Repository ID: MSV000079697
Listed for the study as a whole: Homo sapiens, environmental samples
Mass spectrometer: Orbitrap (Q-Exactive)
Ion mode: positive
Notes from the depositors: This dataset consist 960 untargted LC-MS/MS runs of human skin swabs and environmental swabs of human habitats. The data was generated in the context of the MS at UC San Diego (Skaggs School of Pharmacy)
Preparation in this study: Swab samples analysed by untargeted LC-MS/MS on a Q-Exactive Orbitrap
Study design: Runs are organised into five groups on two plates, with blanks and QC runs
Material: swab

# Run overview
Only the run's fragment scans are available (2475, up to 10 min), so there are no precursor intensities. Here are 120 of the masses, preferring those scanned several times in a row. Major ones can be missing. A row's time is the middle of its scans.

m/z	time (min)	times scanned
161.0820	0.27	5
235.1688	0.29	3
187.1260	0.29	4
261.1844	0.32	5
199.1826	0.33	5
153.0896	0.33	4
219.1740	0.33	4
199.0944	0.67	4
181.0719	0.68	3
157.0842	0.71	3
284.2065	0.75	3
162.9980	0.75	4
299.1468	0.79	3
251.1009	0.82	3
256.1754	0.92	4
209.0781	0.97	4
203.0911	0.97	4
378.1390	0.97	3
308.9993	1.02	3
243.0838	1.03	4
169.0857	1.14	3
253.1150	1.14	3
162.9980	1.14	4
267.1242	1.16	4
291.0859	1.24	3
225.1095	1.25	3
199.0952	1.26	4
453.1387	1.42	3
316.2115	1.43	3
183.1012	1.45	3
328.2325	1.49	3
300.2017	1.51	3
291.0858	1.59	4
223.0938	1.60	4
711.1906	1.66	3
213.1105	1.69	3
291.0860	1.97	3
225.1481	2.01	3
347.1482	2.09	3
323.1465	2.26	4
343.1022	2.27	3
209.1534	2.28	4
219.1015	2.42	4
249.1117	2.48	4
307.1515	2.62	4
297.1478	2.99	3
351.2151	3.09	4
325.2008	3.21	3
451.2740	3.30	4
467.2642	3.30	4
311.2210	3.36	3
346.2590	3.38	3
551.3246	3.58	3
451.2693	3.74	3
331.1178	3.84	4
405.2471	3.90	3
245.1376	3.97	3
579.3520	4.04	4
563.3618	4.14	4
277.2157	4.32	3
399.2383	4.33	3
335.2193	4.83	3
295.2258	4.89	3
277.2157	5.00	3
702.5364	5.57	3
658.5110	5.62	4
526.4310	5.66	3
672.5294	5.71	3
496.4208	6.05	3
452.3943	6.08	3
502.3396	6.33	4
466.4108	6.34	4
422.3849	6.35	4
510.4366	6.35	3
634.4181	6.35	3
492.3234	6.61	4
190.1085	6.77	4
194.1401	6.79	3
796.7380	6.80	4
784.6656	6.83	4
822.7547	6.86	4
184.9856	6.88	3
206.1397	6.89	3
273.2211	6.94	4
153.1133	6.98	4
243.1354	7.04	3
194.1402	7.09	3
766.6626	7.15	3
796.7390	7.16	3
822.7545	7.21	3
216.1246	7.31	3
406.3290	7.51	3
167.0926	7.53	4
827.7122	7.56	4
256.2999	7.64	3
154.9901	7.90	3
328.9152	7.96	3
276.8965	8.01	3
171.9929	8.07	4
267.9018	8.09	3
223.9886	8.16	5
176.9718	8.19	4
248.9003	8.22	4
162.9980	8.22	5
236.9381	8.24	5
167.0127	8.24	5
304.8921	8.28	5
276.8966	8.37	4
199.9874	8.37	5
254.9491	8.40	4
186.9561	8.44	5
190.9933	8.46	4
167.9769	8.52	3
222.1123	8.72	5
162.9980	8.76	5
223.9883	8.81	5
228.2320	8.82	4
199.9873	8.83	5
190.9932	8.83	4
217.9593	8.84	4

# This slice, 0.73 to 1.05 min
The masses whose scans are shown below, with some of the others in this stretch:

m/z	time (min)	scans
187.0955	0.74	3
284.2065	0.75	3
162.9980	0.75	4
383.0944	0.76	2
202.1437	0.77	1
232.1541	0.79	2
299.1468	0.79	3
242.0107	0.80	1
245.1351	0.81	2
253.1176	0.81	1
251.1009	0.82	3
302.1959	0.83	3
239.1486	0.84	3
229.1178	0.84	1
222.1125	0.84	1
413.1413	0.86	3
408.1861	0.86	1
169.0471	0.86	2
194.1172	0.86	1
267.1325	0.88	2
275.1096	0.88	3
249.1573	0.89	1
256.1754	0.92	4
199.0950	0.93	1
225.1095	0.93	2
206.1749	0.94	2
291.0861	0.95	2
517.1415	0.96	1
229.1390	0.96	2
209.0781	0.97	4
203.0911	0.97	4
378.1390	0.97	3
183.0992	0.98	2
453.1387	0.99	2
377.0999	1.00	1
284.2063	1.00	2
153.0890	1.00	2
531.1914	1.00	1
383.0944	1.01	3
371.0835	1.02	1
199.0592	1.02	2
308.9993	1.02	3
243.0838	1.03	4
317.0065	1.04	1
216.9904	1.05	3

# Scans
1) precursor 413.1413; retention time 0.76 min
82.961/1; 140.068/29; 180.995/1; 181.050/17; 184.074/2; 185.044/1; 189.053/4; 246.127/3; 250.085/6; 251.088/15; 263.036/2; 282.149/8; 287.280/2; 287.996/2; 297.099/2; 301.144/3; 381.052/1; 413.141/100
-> Composition C17H26NaO10+; not identified further. A better scan would help confirm this.

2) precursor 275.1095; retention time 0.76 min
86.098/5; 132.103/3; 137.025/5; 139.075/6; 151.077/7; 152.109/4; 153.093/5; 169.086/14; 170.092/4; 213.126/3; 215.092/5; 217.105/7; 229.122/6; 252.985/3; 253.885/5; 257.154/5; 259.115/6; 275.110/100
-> Unknown.

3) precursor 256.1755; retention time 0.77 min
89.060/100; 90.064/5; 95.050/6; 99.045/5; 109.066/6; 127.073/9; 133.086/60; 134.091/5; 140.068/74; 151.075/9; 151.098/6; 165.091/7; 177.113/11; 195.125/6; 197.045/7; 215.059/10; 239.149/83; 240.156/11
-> Tentative composition C10H26NO6+. A better scan would help confirm this.
Ranked candidates for C10H22O6 [M+NH4]+:
  pentaethylene glycol, OCCOCCOCCOCCOCCO: 0.14
  none of these: 0.86
Peak assignments:
  239.149: C10H23O6+ (loss of NH3)
  177.113: C8H17O4+
  133.086: C6H13O3+
  89.060: C4H9O2+

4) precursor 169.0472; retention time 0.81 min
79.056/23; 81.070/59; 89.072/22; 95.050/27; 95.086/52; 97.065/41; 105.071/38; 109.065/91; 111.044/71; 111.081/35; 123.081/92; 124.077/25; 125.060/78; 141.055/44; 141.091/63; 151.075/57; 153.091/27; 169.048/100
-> Tentative composition C6H10NaO4+. A better scan would help confirm this. Some main peaks are unassigned, so the spectrum may be mixed.

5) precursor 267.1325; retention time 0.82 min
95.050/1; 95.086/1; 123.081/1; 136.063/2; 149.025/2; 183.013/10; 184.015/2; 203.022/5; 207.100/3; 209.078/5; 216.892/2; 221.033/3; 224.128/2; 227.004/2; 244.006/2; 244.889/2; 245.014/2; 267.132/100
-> Mass differences fit HNCO to 224.128. Small ions: 95.086 C7H11+, 95.050 C6H7O+.

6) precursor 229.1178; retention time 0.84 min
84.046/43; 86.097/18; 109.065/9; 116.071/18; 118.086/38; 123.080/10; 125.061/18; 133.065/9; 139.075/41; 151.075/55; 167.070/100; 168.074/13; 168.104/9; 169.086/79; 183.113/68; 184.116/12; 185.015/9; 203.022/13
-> Ion C10H17N2O4+, likely [M+H]+ of C10H16N2O4; structure open.
Peak assignments:
  183.113: C9H15N2O2+ (loss of CH2O2)
  169.086: C9H13O3+ (loss of CH4N2O)
  167.070: C9H11O3+ (loss of CH6N2O)
  151.075: C9H11O2+ (loss of CH6N2O2)
  139.075: C8H11O2+ (loss of C2H6N2O2)
  133.065: C9H9O+
  118.086: C5H12NO2+
  116.071: C5H10NO2+
  109.065: C7H9O+
  86.097: C5H12N+

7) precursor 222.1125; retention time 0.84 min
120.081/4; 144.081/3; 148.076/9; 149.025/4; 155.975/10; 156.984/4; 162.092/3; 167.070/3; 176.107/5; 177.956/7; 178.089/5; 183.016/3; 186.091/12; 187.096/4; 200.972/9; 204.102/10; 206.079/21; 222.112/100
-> Tentative composition C12H16NO3+.

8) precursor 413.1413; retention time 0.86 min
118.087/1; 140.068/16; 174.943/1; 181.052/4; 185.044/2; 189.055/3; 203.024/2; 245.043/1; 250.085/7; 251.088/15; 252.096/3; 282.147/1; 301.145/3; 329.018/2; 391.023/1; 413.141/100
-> Composition C17H26NaO10+; not identified further. A better scan would help confirm this.

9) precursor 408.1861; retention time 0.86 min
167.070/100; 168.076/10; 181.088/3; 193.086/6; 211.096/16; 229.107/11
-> Tentatively COc1cc(CC(O)CO)cc(OC)c1OC1OC(CO)C(O)C(O)C1O or a related isomer (C17H26O10, [M+NH4]+).
Peak assignments:
  229.107: C11H17O5+
  211.096: C11H15O4+
  193.086: C11H13O3+
  167.070: C9H11O3+

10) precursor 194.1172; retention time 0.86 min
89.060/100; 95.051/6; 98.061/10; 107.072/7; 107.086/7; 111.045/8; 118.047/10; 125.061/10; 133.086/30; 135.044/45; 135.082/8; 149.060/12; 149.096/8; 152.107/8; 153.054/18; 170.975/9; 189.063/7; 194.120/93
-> Mass differences fit C2H7N to 149.060, C3H9N to 135.044. Small ions: 152.107 C9H14NO+, 111.045 C6H7O2+, 107.086 C8H11+, 89.060 C4H9O2+. Possible markers: 89.060 (polyethylene glycol unit).

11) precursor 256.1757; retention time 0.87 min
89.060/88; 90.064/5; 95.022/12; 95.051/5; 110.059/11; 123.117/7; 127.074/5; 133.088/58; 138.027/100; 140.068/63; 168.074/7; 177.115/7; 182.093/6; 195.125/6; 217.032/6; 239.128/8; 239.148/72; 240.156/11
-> Tentative composition C10H26NO6+. A better scan would help confirm this.

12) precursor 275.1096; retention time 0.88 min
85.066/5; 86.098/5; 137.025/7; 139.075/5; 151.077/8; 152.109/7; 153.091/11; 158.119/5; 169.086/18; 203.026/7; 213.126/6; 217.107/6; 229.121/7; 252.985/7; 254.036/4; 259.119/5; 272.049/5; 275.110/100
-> Unknown.

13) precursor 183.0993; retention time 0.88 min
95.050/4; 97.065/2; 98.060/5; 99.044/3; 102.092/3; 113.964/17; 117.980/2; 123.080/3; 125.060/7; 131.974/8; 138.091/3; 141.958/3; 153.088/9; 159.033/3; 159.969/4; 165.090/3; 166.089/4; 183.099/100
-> Mass differences fit H2O to 165.090, CH2O to 153.088. Small ions: 125.060 C7H9O2+, 102.092 C5H12NO+.

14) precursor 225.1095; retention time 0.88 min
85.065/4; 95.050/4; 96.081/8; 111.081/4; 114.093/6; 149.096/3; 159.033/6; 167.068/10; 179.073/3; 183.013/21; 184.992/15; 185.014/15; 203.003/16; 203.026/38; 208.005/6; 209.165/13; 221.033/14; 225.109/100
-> Tentative composition C10H18NaO4+.

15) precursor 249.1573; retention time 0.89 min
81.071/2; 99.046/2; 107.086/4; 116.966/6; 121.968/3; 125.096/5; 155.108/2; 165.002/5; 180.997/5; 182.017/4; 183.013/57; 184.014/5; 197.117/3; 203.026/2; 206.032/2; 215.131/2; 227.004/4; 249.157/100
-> Composition C12H22N2NaO2+; not identified further. This ion alone may not settle the call.

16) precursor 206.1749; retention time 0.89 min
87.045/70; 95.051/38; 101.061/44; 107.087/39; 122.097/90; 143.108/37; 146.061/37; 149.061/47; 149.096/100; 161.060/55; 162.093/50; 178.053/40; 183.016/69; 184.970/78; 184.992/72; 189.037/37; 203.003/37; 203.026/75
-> Tentative composition C10H24NO3+. Some main peaks are unassigned, so the spectrum may be mixed.

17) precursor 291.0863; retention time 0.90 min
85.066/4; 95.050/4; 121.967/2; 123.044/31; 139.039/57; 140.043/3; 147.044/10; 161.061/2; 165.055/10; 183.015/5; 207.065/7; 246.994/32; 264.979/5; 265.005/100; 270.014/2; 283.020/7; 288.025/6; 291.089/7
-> Likely epicatechin, Oc1cc(O)c2c(c1)OC(c1ccc(O)c(O)c1)C(O)C2 (C15H14O6, [M+H]+). Some main peaks are unassigned, so the spectrum may be mixed.

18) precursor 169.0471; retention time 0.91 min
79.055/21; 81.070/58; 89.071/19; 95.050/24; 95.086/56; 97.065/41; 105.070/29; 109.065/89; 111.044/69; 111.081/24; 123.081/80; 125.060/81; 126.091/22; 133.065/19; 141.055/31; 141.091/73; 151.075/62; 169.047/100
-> Tentative composition C6H10NaO4+. A better scan would help confirm this. Some main peaks are unassigned, so the spectrum may be mixed.

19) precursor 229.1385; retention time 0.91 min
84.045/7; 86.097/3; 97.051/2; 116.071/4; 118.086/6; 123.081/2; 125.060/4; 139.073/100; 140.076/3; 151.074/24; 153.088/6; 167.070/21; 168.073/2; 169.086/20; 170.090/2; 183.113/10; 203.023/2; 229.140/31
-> Small ions: 84.045 C4H6NO+.

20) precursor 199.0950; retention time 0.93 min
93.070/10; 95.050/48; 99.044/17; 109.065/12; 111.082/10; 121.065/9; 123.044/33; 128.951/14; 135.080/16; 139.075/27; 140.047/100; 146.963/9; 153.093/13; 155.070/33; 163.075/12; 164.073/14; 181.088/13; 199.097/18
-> Mass differences fit 2 H2O to 163.075, C2H4O2 to 139.075. Small ions: 135.080 C9H11O+, 123.044 C7H7O2+, 121.065 C8H9O+, 109.065 C7H9O+, 99.044 C5H7O2+, 95.050 C6H7O+, 93.070 C7H9+.

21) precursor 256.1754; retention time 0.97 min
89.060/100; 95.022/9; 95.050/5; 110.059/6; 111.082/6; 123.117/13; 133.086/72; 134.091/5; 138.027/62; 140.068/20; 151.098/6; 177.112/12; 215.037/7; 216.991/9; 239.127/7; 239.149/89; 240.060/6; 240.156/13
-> Tentative composition C10H26NO6+. A better scan would help confirm this.
Ranked candidates for C10H22O6 [M+NH4]+:
  pentaethylene glycol, OCCOCCOCCOCCOCCO: 0.14
  none of these: 0.86
Peak assignments:
  239.149: C10H23O6+ (loss of NH3)
  177.112: C8H17O4+
  133.086: C6H13O3+
  123.117: C9H15+
  110.059: C6H8NO+
  89.060: C4H9O2+

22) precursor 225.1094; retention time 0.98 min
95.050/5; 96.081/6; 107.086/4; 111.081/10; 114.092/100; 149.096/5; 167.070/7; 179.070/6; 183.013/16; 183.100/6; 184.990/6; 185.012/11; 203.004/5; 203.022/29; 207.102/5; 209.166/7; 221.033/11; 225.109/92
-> Tentative composition C10H18NaO4+. A better scan would help confirm this. Some main peaks are unassigned, so the spectrum may be mixed.

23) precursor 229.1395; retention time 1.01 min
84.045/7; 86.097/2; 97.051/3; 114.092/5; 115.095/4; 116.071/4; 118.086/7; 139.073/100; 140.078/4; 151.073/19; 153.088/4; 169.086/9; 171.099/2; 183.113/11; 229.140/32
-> No confident match or formula.

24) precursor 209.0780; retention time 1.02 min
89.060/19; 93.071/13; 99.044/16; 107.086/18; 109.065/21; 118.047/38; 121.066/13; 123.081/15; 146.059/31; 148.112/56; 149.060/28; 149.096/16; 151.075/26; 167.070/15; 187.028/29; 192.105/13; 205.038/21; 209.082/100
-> Small ions: 109.065 C7H9O+, 107.086 C8H11+, 99.044 C5H7O2+, 89.060 C4H9O2+. Possible markers: 89.060 (polyethylene glycol unit).

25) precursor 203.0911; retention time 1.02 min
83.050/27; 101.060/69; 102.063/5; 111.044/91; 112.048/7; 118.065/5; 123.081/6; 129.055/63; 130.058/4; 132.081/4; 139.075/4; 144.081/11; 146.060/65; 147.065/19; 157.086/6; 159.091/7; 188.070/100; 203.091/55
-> Tentative composition C9H15O5+.
Peak assignments:
  203.091: C9H15O5+ precursor
  157.086: C8H13O3+ (loss of CH2O2)
  139.075: C8H11O2+ (loss of CH2O2 + H2O)
  129.055: C6H9O3+ (loss of C3H6O2)
  111.044: C6H7O2+ (loss of C3H8O3)
  101.060: C5H9O2+
  83.050: C5H7O+

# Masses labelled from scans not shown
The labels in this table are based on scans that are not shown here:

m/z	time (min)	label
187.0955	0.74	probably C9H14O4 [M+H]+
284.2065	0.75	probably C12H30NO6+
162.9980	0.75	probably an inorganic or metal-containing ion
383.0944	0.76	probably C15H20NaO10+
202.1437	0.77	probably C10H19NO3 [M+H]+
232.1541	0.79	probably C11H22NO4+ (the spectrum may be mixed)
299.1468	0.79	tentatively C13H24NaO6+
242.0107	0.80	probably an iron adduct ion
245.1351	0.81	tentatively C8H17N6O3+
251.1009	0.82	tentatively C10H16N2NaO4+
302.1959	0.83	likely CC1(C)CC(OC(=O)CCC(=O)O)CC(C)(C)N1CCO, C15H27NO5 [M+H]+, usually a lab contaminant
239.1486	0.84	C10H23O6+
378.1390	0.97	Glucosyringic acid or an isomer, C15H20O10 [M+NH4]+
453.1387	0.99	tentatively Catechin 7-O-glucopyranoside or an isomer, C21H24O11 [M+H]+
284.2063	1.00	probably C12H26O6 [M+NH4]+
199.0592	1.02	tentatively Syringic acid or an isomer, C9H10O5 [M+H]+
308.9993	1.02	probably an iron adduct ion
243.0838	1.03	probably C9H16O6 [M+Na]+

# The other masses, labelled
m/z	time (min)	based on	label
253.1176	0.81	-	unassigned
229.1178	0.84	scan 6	probably C10H16N2O4 [M+H]+
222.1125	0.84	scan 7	tentatively C12H16NO3+
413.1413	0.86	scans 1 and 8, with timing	probably [M+Na]+ of the molecule that gives 408.1861 (tentatively COc1cc(CC(O)CO)cc(OC)c1OC1OC(CO)C(O)C(O)C1O or an isomer)
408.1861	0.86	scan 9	tentatively COc1cc(CC(O)CO)cc(OC)c1OC1OC(CO)C(O)C(O)C1O or an isomer, C17H26O10 [M+NH4]+
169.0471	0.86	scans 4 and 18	tentatively C6H10NaO4+ (the spectrum may be mixed)
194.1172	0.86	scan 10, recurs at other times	unassigned (perhaps background, or a peak's tail)
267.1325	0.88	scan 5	unassigned
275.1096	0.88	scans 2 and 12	unassigned
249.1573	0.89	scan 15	probably C12H22N2NaO2+
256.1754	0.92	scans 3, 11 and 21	tentatively C10H26NO6+
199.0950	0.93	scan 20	unassigned
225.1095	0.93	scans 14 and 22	tentatively C10H18NaO4+
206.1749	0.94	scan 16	tentatively C10H24NO3+ (the spectrum may be mixed)
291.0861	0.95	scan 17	likely epicatechin, C15H14O6 [M+H]+ (the spectrum may be mixed)
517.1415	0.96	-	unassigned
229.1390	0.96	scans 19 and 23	unassigned
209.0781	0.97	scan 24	unassigned
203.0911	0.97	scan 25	tentatively C9H15O5+
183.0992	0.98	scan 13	unassigned
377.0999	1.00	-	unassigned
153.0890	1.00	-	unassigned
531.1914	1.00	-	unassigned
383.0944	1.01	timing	probably [M+Na]+ of the molecule that gives 378.1390 (Glucosyringic acid or an isomer)
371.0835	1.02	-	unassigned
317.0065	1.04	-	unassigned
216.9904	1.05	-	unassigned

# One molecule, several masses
- At 0.86 min, 2 masses probably come from one molecule, tentatively COc1cc(CC(O)CO)cc(OC)c1OC1OC(CO)C(O)C(O)C1O or an isomer (C17H26O10): 408.1861 [M+NH4]+ and 413.1413 [M+Na]+.
- At 0.97 min, 2 masses probably come from one molecule, Glucosyringic acid or an isomer (C15H20O10): 378.1390 [M+NH4]+ and 383.0944 [M+Na]+.